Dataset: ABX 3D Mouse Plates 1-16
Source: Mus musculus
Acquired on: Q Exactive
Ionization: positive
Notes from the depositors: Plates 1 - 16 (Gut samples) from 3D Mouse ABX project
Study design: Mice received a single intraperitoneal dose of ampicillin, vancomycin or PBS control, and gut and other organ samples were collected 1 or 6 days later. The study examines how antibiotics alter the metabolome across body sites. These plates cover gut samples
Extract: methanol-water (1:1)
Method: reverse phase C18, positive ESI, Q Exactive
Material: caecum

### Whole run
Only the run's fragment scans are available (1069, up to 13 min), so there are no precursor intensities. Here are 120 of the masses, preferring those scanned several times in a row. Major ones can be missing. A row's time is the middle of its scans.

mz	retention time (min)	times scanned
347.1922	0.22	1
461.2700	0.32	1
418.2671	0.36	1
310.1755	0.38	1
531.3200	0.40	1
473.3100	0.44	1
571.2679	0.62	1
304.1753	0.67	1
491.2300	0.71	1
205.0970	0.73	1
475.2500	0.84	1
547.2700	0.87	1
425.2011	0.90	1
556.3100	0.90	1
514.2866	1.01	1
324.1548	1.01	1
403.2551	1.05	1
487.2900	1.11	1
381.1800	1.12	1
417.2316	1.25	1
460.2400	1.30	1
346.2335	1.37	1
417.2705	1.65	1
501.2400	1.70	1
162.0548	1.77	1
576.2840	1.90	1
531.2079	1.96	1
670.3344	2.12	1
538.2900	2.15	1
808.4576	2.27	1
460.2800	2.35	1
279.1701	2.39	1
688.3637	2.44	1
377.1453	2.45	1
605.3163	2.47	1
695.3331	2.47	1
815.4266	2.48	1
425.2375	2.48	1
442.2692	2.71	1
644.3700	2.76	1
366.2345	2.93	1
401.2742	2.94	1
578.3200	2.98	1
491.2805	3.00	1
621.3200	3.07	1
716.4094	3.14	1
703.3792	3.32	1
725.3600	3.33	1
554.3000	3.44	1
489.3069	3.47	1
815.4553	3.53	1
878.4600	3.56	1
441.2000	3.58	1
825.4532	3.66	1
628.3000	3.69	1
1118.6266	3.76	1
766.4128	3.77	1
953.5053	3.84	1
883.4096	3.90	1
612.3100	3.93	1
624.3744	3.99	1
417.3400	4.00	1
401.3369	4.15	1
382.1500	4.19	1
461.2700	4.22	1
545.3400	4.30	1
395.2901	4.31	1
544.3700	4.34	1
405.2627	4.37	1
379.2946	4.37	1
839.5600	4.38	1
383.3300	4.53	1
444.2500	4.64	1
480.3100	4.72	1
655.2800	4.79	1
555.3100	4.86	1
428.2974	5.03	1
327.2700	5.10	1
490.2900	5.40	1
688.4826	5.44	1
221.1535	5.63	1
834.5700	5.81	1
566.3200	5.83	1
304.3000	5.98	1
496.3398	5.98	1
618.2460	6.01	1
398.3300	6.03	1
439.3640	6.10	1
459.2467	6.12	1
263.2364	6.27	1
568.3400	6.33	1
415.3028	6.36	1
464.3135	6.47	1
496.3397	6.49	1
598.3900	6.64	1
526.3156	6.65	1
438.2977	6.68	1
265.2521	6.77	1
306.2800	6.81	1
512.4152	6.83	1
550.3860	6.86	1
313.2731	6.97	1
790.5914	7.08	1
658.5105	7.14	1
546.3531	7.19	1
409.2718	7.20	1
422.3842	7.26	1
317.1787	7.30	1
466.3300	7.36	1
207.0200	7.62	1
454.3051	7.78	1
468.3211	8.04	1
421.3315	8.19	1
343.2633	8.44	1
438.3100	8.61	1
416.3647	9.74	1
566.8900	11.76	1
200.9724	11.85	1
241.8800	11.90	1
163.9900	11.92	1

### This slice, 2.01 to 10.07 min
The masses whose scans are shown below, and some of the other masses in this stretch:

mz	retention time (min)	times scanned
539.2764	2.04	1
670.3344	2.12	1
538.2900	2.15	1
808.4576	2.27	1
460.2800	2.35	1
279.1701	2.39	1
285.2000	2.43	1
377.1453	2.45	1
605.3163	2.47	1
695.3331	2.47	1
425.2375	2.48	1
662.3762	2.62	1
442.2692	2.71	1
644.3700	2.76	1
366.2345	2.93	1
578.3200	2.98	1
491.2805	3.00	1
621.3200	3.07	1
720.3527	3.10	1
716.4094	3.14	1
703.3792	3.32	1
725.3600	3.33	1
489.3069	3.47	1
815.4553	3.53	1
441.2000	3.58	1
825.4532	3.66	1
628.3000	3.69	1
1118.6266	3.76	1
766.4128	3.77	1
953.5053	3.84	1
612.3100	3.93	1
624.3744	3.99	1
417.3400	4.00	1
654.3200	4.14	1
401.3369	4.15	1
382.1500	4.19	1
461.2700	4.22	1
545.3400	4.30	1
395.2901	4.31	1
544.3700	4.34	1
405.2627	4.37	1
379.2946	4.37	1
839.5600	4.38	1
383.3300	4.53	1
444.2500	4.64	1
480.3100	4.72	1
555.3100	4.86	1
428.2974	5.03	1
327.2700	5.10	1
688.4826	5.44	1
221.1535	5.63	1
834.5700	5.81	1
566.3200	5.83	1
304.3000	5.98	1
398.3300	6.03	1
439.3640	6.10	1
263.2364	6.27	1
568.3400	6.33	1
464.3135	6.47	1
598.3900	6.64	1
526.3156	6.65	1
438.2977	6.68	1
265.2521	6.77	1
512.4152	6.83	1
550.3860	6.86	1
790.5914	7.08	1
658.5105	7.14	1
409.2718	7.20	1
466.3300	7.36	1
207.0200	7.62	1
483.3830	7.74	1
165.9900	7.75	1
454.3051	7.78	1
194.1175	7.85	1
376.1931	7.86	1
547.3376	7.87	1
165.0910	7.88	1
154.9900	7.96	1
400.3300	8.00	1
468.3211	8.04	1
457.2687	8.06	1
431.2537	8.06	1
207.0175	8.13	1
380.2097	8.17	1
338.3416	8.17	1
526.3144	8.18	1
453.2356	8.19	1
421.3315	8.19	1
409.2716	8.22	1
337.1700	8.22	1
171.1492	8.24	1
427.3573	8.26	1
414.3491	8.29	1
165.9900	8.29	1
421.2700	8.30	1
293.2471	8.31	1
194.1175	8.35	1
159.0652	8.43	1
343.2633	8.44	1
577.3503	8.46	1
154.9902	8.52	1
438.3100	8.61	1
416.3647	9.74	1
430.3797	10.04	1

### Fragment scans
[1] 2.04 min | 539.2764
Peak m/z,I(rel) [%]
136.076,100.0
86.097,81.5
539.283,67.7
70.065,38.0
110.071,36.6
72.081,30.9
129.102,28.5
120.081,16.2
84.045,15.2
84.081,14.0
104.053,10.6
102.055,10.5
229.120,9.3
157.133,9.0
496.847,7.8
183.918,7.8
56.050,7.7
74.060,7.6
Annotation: Fragments with one fitting formula: 136.076 C8H10NO+, 120.081 C8H10N+, 110.071 C5H8N3+, 102.055 C4H8NO2+, 86.097 C5H12N+, 84.081 C5H10N+, 84.045 C4H6NO+, 74.060 C3H8NO+, 72.081 C4H10N+, 70.065 C4H8N+, 56.050 C3H6N+. Formula: undetermined. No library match.

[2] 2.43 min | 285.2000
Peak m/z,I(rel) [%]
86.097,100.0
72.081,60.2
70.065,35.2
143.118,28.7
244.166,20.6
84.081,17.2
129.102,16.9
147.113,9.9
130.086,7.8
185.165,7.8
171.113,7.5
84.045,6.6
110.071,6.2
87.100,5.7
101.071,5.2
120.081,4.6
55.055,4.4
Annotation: Fragments with one fitting formula: 143.118 C7H15N2O+, 101.071 C4H9N2O+, 86.097 C5H12N+, 84.081 C5H10N+, 84.045 C4H6NO+, 72.081 C4H10N+, 70.065 C4H8N+. Formula: undetermined. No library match.

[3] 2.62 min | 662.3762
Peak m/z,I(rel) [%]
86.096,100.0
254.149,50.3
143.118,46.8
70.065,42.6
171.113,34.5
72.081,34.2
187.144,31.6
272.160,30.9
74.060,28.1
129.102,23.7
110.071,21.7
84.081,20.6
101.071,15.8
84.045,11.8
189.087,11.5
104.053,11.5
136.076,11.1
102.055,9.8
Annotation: Fragments with one fitting formula: 171.113 C8H15N2O2+, 136.076 C8H10NO+, 110.071 C5H8N3+, 102.055 C4H8NO2+, 101.071 C4H9N2O+, 86.096 C5H12N+, 84.081 C5H10N+, 84.045 C4H6NO+, 74.060 C3H8NO+, 72.081 C4H10N+, 70.065 C4H8N+. Formula: undetermined. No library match.

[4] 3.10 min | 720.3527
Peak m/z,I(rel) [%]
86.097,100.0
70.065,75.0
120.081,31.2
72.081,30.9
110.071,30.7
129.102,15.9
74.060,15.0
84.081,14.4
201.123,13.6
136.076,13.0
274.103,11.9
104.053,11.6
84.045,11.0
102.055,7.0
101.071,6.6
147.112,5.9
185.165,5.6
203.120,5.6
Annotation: Fragments with one fitting formula: 147.112 C6H15N2O2+, 120.081 C8H10N+, 110.071 C5H8N3+, 102.055 C4H8NO2+, 101.071 C4H9N2O+, 86.097 C5H12N+, 84.081 C5H10N+, 84.045 C4H6NO+, 74.060 C3H8NO+, 72.081 C4H10N+, 70.065 C4H8N+. Formula: undetermined. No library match.

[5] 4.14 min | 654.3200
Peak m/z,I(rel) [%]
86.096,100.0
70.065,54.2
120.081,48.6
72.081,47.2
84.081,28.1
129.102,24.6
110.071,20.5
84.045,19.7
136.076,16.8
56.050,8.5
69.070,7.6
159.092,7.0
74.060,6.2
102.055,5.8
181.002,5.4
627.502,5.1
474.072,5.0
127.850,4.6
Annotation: Fragments with one fitting formula: 159.092 C10H11N2+, 136.076 C8H10NO+, 120.081 C8H10N+, 110.071 C5H8N3+, 102.055 C4H8NO2+, 86.096 C5H12N+, 84.081 C5H10N+, 84.045 C4H6NO+, 74.060 C3H8NO+, 72.081 C4H10N+, 70.065 C4H8N+, 69.070 C5H9+, 56.050 C3H6N+. Formula: undetermined. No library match.

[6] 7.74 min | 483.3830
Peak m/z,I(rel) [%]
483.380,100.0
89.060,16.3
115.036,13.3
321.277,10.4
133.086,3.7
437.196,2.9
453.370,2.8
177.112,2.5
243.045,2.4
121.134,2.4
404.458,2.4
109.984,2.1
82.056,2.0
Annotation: Tentative composition C30H52NaO3+. A better scan would help confirm this.
Peaks:
  115.036: C3H8NaO3+
  321.277: C19H38NaO2+ (C11H14O lost)
  453.370: C29H50NaO2+ (CH2O lost)
  483.380: C30H52NaO3+ (precursor)

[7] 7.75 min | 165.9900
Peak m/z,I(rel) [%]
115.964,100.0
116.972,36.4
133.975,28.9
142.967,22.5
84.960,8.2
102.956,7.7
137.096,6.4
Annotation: Likely inorganic or metal-containing ion.

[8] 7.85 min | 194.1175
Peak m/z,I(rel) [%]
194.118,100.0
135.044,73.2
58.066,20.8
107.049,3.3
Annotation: Tentatively (4-carboxyphenyl)methyl-trimethylazanium, C[N+](C)(C)Cc1ccc(C(=O)O)cc1 (C11H16NO2, [M]+).
Chance of each structure for C11H16NO2 [M]+:
  (4-carboxyphenyl)methyl-trimethylazanium, C[N+](C)(C)Cc1ccc(C(=O)O)cc1 0.58
  (3-carboxyphenyl)methyl-trimethylazanium, C[N+](C)(C)Cc1cccc(C(=O)O)c1 0.06
  other 0.36
Peaks:
  58.066: C3H8N+ (C8H8O2 lost)
  107.049: C7H7O+ (C4H9NO lost)
  135.044: C8H7O2+ (C3H9N lost)
  194.118: C11H16NO2+ (precursor)

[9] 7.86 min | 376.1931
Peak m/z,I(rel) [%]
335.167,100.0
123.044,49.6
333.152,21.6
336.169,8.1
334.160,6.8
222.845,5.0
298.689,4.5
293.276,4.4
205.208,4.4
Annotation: Candidate ion formulas, none certain: C21H30NO3S+ 0.61. If right, neutral C21H29NO3S, [M+H]+. Under C21H30NO3S+: peaks explained: 335.167 C19H27O3S+, 333.152 C19H25O3S+, 123.044 C7H7O2+. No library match.

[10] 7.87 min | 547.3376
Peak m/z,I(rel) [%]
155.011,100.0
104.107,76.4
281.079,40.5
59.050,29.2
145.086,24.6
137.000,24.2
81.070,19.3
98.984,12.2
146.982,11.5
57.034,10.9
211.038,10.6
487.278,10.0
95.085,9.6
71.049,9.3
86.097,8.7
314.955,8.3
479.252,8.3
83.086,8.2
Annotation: Likely formula C28H51O8P ([M+H]+, ion C28H52O8P+). Class: Glycerophospholipids.
Peaks:
  57.034: C3H5O+
  59.050: C3H7O+
  71.049: C4H7O+
  81.070: C6H9+
  83.086: C6H11+
  95.085: C7H11+
  98.984: H4O4P+
  137.000: C3H6O4P+
  145.086: C7H13O3+
  155.011: C3H8O5P+
  281.079: C10H18O7P+

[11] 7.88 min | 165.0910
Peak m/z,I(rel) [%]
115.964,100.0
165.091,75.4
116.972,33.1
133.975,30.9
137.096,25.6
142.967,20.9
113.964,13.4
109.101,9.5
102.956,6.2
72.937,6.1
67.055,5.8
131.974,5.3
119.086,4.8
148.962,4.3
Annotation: Tentative composition C10H13O2+. Some main peaks are unassigned, so the spectrum may be mixed.

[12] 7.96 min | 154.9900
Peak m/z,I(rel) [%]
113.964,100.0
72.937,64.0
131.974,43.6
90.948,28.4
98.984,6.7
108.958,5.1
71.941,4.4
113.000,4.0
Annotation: Likely inorganic or metal-containing ion.

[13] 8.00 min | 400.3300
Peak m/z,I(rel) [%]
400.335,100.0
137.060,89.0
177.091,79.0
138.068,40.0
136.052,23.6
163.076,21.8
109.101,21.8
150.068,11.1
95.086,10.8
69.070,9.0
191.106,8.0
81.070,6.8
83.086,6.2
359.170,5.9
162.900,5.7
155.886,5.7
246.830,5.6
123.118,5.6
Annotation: Fragments with one fitting formula: 109.101 C8H13+, 95.086 C7H11+, 83.086 C6H11+, 81.070 C6H9+, 69.070 C5H9+. Formula: undetermined. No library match.

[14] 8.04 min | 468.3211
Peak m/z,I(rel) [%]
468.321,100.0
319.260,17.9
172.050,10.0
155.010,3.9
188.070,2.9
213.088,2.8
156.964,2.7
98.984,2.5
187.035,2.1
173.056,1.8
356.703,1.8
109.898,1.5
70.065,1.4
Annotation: Fragments with one fitting formula: 172.050 C9H6N3O+, 70.065 C4H8N+. Formula: undetermined. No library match.

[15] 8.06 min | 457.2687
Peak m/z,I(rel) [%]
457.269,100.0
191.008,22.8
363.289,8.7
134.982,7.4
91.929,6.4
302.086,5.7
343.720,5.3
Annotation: Likely formula C22H43O6P ([M+Na]+, ion C22H43NaO6P+).
Peaks:
  134.982: CH5NaO4P+
  191.008: C4H9NaO5P+
  363.289: C21H40NaO3+ (CH3O3P lost)
  457.269: C22H43NaO6P+ (precursor)

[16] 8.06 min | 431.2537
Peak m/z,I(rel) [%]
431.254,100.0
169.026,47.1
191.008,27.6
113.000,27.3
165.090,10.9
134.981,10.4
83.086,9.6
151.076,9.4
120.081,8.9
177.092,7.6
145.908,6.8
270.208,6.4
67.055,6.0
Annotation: Fragments with one fitting formula: 151.076 C9H11O2+, 120.081 C8H10N+, 83.086 C6H11+, 67.055 C5H7+. Formula: undetermined. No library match.

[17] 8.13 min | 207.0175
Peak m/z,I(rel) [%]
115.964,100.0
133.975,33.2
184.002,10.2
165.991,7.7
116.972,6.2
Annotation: Likely inorganic or metal-containing ion. A better scan would help confirm this.

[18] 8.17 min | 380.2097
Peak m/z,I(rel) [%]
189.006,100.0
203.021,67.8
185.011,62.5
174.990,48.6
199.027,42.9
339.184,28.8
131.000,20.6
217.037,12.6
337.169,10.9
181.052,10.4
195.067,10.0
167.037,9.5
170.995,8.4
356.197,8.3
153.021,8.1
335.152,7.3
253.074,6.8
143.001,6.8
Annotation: Likely metal adduct ion.

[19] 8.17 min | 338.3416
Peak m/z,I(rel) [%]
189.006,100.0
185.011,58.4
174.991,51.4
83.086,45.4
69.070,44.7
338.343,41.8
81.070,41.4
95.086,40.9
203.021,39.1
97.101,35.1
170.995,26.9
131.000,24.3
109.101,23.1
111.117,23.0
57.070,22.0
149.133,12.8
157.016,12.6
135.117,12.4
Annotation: Composition C22H44NO+; not identified further.

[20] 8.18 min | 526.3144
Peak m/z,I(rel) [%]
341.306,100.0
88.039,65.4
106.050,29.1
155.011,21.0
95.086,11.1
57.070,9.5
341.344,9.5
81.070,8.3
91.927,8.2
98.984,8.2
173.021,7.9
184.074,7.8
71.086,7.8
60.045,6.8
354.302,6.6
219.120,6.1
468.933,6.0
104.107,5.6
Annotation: A weak lead: LPS 18:0, C24H48NO9P, [M+H]+.
Peaks:
  57.070: C4H9+
  60.045: C2H6NO+
  71.086: C5H11+
  81.070: C6H9+
  88.039: C3H6NO2+
  95.086: C7H11+
  98.984: H4O4P+
  104.107: C5H14NO+
  106.050: C3H8NO3+
  155.011: C3H8O5P+
  173.021: C3H10O6P+
  184.074: C5H15NO4P+
  341.306: C21H41O3+ (C3H8NO6P lost)
  354.302: C21H40NO3+ (C3H9O6P lost)

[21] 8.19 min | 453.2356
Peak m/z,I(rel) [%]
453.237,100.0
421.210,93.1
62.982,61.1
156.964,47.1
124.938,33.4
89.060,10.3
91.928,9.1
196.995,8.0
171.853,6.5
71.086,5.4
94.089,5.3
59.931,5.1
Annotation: Tentative composition C22H39NaO6P+. Another ion of the same compound would help confirm this.

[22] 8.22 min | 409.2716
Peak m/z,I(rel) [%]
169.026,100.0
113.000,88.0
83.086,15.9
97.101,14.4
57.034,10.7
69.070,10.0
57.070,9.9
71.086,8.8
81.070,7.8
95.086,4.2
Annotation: Likely formula C20H41O6P ([M+H]+, ion C20H42O6P+).
Chance of each structure for C20H41O6P [M+H]+:
  CCCCCCCCCCCCCCCC1OCC(COP(=O)(O)OC)O1 (in silico) 0.19
  other 0.81
Peaks:
  57.034: C3H5O+
  57.070: C4H9+
  69.070: C5H9+
  71.086: C5H11+
  81.070: C6H9+
  83.086: C6H11+
  95.086: C7H11+
  97.101: C7H13+
  113.000: CH6O4P+
  169.026: C4H10O5P+

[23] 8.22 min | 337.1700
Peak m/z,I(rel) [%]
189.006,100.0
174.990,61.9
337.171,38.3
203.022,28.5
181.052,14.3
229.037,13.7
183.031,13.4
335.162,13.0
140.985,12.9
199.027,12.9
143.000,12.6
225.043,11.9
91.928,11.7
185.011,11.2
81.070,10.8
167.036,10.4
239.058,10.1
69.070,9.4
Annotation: Fragments with one fitting formula: 81.070 C6H9+, 69.070 C5H9+. Formula: undetermined. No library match.

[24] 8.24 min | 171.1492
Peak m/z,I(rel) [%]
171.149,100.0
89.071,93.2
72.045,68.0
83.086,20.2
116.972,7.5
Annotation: Tentatively 3-Cyclohexyl-1,1-dimethylurea, CN(C)C(=O)NC1CCCCC1 (C9H18N2O, [M+H]+).
Chance of each structure for C9H18N2O [M+H]+:
  3-Cyclohexyl-1,1-dimethylurea, CN(C)C(=O)NC1CCCCC1 0.58
  other 0.42
Peaks:
  72.045: C3H6NO+ (C6H13N lost)
  83.086: C6H11+ (C3H8N2O lost)
  89.071: C3H9N2O+ (C6H10 lost)
  171.149: C9H19N2O+ (precursor)

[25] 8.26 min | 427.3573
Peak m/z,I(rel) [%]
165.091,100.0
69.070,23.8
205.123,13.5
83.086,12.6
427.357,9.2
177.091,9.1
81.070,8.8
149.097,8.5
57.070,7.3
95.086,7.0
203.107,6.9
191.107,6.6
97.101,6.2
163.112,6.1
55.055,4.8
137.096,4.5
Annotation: Likely formula C29H46O2 ([M+H]+, ion C29H47O2+). Class: Prenol lipids.
Chance of each structure for C29H46O2 [M+H]+:
  CC(C)=CCCC(C)=CCCC(C)CCCC1(C)CCc2c(C)c(O)c(C)c(C)c2O1 0.49
  other 0.51
Peaks:
  55.055: C4H7+
  57.070: C4H9+
  69.070: C5H9+
  81.070: C6H9+
  83.086: C6H11+
  95.086: C7H11+
  97.101: C7H13+
  137.096: C9H13O+
  149.097: C10H13O+
  163.112: C11H15O+
  165.091: C10H13O2+
  177.091: C11H13O2+
  191.107: C12H15O2+
  203.107: C13H15O2+
  205.123: C13H17O2+
  427.357: C29H47O2+ (precursor)

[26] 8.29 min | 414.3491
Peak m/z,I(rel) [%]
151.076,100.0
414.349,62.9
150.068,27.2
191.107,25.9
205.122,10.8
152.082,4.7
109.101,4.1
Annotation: Candidate ion formulas, none certain: C24H49NO2P+ 0.24. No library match.

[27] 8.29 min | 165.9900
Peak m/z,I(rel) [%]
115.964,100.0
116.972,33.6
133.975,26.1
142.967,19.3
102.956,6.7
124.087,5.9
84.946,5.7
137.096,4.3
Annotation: Likely inorganic or metal-containing ion.

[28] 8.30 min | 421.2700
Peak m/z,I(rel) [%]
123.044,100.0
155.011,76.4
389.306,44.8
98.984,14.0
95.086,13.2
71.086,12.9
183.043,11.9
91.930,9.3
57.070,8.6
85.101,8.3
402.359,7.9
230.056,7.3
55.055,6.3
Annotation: Tentative composition C21H42O6P+. A better scan would help confirm this.
Chance of each structure for C21H41O6P [M+H]+:
  CPA(18:0/0:0), CCCCCCCCCCCCCCCCCC(=O)OCC1COP(=O)(O)O1 0.26
  other 0.74
Peaks:
  55.055: C4H7+
  57.070: C4H9+
  71.086: C5H11+
  85.101: C6H13+
  95.086: C7H11+
  98.984: H4O4P+
  123.044: C7H7O2+
  155.011: C3H8O5P+
  183.043: C5H12O5P+

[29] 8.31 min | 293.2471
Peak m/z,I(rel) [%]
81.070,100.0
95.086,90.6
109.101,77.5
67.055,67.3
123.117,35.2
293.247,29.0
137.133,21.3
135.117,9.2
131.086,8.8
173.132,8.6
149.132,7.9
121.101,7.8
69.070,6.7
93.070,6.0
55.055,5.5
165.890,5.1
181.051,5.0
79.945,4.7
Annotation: A weak lead: FA 18:3 methyl ester, C19H32O2, [M+H]+.
Peaks:
  55.055: C4H7+
  67.055: C5H7+
  69.070: C5H9+
  81.070: C6H9+
  93.070: C7H9+
  95.086: C7H11+ (C12H22O2 lost)
  109.101: C8H13+ (C11H20O2 lost)
  121.101: C9H13+ (C10H20O2 lost)
  123.117: C9H15+ (C10H18O2 lost)
  131.086: C10H11+
  135.117: C10H15+ (C9H18O2 lost)
  137.133: C10H17+ (C9H16O2 lost)
  149.132: C11H17+ (C8H16O2 lost)
  293.247: C19H33O2+ (precursor)

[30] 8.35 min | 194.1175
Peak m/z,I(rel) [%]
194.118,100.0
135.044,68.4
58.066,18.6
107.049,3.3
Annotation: Tentatively (4-carboxyphenyl)methyl-trimethylazanium, C[N+](C)(C)Cc1ccc(C(=O)O)cc1 (C11H16NO2, [M]+).
Chance of each structure for C11H16NO2 [M]+:
  (4-carboxyphenyl)methyl-trimethylazanium, C[N+](C)(C)Cc1ccc(C(=O)O)cc1 0.58
  (3-carboxyphenyl)methyl-trimethylazanium, C[N+](C)(C)Cc1cccc(C(=O)O)c1 0.06
  other 0.36
Peaks:
  58.066: C3H8N+ (C8H8O2 lost)
  107.049: C7H7O+ (C4H9NO lost)
  135.044: C8H7O2+ (C3H9N lost)
  194.118: C11H16NO2+ (precursor)

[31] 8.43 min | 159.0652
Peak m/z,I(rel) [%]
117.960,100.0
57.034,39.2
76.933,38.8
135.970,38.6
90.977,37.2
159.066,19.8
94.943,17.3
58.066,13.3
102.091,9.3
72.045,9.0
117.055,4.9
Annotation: Likely inorganic or metal-containing ion. A better scan would help confirm this.

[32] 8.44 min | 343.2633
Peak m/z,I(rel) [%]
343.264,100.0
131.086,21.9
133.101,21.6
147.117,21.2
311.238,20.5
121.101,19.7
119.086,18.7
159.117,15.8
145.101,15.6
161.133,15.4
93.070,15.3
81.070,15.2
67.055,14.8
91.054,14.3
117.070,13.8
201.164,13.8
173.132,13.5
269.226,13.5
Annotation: A weak lead: FA 22:6 methyl ester, C23H34O2, [M+H]+.
Peaks:
  67.055: C5H7+
  81.070: C6H9+
  91.054: C7H7+
  93.070: C7H9+
  117.070: C9H9+
  119.086: C9H11+
  121.101: C9H13+
  131.086: C10H11+
  133.101: C10H13+
  145.101: C11H13+ (C12H22O2 lost)
  147.117: C11H15+ (C12H20O2 lost)
  159.117: C12H15+ (C11H20O2 lost)
  161.133: C12H17+ (C11H18O2 lost)
  173.132: C13H17+ (C10H18O2 lost)
  201.164: C15H21+ (C8H14O2 lost)
  269.226: C20H29+ (C3H6O2 lost)
  311.238: C22H31O+ (CH4O lost)
  343.264: C23H35O2+ (precursor)

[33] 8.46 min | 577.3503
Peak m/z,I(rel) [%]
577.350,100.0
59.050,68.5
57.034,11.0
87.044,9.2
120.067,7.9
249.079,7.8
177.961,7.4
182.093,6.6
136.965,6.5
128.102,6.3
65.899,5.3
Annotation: Fragments with one fitting formula: 87.044 C4H7O2+, 59.050 C3H7O+, 57.034 C3H5O+. Formula: undetermined. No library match.

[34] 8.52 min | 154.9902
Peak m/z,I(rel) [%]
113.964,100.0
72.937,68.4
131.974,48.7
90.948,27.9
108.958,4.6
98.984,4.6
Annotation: Likely inorganic or metal-containing ion.

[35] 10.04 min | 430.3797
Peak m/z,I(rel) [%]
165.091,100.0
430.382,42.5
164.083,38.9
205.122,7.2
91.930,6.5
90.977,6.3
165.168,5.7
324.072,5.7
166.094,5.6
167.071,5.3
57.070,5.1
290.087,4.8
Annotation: Fragments with one fitting formula: 167.071 C9H11O3+, 57.070 C4H9+. Candidate ion formulas, none certain: C26H53ClNO+ 0.08. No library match.

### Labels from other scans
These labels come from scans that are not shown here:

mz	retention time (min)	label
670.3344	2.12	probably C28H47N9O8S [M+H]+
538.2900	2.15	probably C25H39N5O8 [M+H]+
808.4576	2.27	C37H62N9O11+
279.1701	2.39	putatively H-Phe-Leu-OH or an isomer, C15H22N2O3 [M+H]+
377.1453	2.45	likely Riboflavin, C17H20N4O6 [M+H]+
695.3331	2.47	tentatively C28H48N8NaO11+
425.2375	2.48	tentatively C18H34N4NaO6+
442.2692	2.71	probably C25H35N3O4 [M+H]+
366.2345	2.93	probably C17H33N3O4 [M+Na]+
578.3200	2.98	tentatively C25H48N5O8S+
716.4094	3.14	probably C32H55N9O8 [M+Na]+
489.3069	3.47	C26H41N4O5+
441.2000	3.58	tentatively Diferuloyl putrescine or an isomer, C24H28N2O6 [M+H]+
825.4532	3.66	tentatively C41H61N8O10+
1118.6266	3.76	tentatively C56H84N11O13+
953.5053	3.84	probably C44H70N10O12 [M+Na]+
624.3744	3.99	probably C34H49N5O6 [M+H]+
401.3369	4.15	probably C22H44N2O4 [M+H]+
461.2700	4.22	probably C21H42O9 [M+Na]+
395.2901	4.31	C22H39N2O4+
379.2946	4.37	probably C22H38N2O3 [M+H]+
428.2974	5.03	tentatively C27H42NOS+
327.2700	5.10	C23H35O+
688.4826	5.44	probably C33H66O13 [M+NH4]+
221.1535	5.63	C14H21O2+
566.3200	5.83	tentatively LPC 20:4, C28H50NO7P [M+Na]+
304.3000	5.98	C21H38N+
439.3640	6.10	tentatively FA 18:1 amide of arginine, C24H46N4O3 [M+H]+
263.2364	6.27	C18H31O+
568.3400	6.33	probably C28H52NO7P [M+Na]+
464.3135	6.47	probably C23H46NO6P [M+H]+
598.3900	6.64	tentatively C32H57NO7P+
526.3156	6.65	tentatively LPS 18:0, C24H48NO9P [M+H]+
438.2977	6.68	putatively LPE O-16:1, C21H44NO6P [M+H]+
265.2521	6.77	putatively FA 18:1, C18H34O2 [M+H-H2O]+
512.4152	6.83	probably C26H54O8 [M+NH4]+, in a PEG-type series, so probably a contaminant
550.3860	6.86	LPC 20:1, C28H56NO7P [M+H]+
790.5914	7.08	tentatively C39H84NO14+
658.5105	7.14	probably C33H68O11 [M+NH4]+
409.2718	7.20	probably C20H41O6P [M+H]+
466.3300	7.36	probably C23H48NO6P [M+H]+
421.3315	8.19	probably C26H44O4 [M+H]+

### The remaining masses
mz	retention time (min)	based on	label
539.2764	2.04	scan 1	unassigned
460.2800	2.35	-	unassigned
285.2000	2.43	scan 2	unassigned
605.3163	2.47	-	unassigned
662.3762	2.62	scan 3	unassigned
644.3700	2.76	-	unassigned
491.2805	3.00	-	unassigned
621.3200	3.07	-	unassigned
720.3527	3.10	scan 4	unassigned
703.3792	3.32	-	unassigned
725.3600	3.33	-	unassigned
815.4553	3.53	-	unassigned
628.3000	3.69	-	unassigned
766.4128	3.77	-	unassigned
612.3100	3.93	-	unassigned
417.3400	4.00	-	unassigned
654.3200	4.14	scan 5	unassigned
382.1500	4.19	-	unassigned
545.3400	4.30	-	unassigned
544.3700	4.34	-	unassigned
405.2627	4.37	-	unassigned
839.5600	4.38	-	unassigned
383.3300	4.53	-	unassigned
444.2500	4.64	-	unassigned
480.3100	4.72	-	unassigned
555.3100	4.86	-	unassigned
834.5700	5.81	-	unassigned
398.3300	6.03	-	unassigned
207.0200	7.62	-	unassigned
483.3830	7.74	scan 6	tentatively C30H52NaO3+
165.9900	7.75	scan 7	probably an inorganic or metal-containing ion
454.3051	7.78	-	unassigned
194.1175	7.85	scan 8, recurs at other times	tentatively (4-carboxyphenyl)methyl-trimethylazanium, C11H16NO2 [M]+, usually a lab contaminant (perhaps background, or a peak's tail)
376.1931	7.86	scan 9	unassigned
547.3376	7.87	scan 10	probably C28H51O8P [M+H]+
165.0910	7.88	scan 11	tentatively C10H13O2+ (the spectrum may be mixed)
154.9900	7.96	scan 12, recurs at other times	probably an inorganic or metal-containing ion (perhaps background, or a peak's tail)
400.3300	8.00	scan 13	unassigned
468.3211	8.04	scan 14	unassigned
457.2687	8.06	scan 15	probably C22H43O6P [M+Na]+
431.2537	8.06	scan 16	unassigned
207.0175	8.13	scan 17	probably an inorganic or metal-containing ion
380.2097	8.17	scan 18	probably a metal adduct ion
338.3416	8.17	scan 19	probably C22H44NO+
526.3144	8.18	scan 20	tentatively LPS 18:0, C24H48NO9P [M+H]+
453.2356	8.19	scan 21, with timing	tentatively C22H39NaO6P+, though it may just be [M+2Na-H]+ of the molecule that gives 409.2716 (C20H41O6P)
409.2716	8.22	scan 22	probably C20H41O6P [M+H]+
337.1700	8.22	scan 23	unassigned
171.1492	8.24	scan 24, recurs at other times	tentatively 3-Cyclohexyl-1,1-dimethylurea, C9H18N2O [M+H]+ (perhaps background, or a peak's tail)
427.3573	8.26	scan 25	probably C29H46O2 [M+H]+
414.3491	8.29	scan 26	unassigned
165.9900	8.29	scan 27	probably an inorganic or metal-containing ion
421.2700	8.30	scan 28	tentatively C21H42O6P+
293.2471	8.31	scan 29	tentatively FA 18:3 methyl ester, C19H32O2 [M+H]+
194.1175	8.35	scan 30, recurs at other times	tentatively (4-carboxyphenyl)methyl-trimethylazanium, C11H16NO2 [M]+, usually a lab contaminant (perhaps background, or a peak's tail)
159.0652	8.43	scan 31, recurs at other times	probably an inorganic or metal-containing ion (perhaps background, or a peak's tail)
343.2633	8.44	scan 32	tentatively FA 22:6 methyl ester, C23H34O2 [M+H]+
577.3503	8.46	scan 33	unassigned
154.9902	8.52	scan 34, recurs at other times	probably an inorganic or metal-containing ion (perhaps background, or a peak's tail)
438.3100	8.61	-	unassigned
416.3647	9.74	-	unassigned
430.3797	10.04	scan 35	unassigned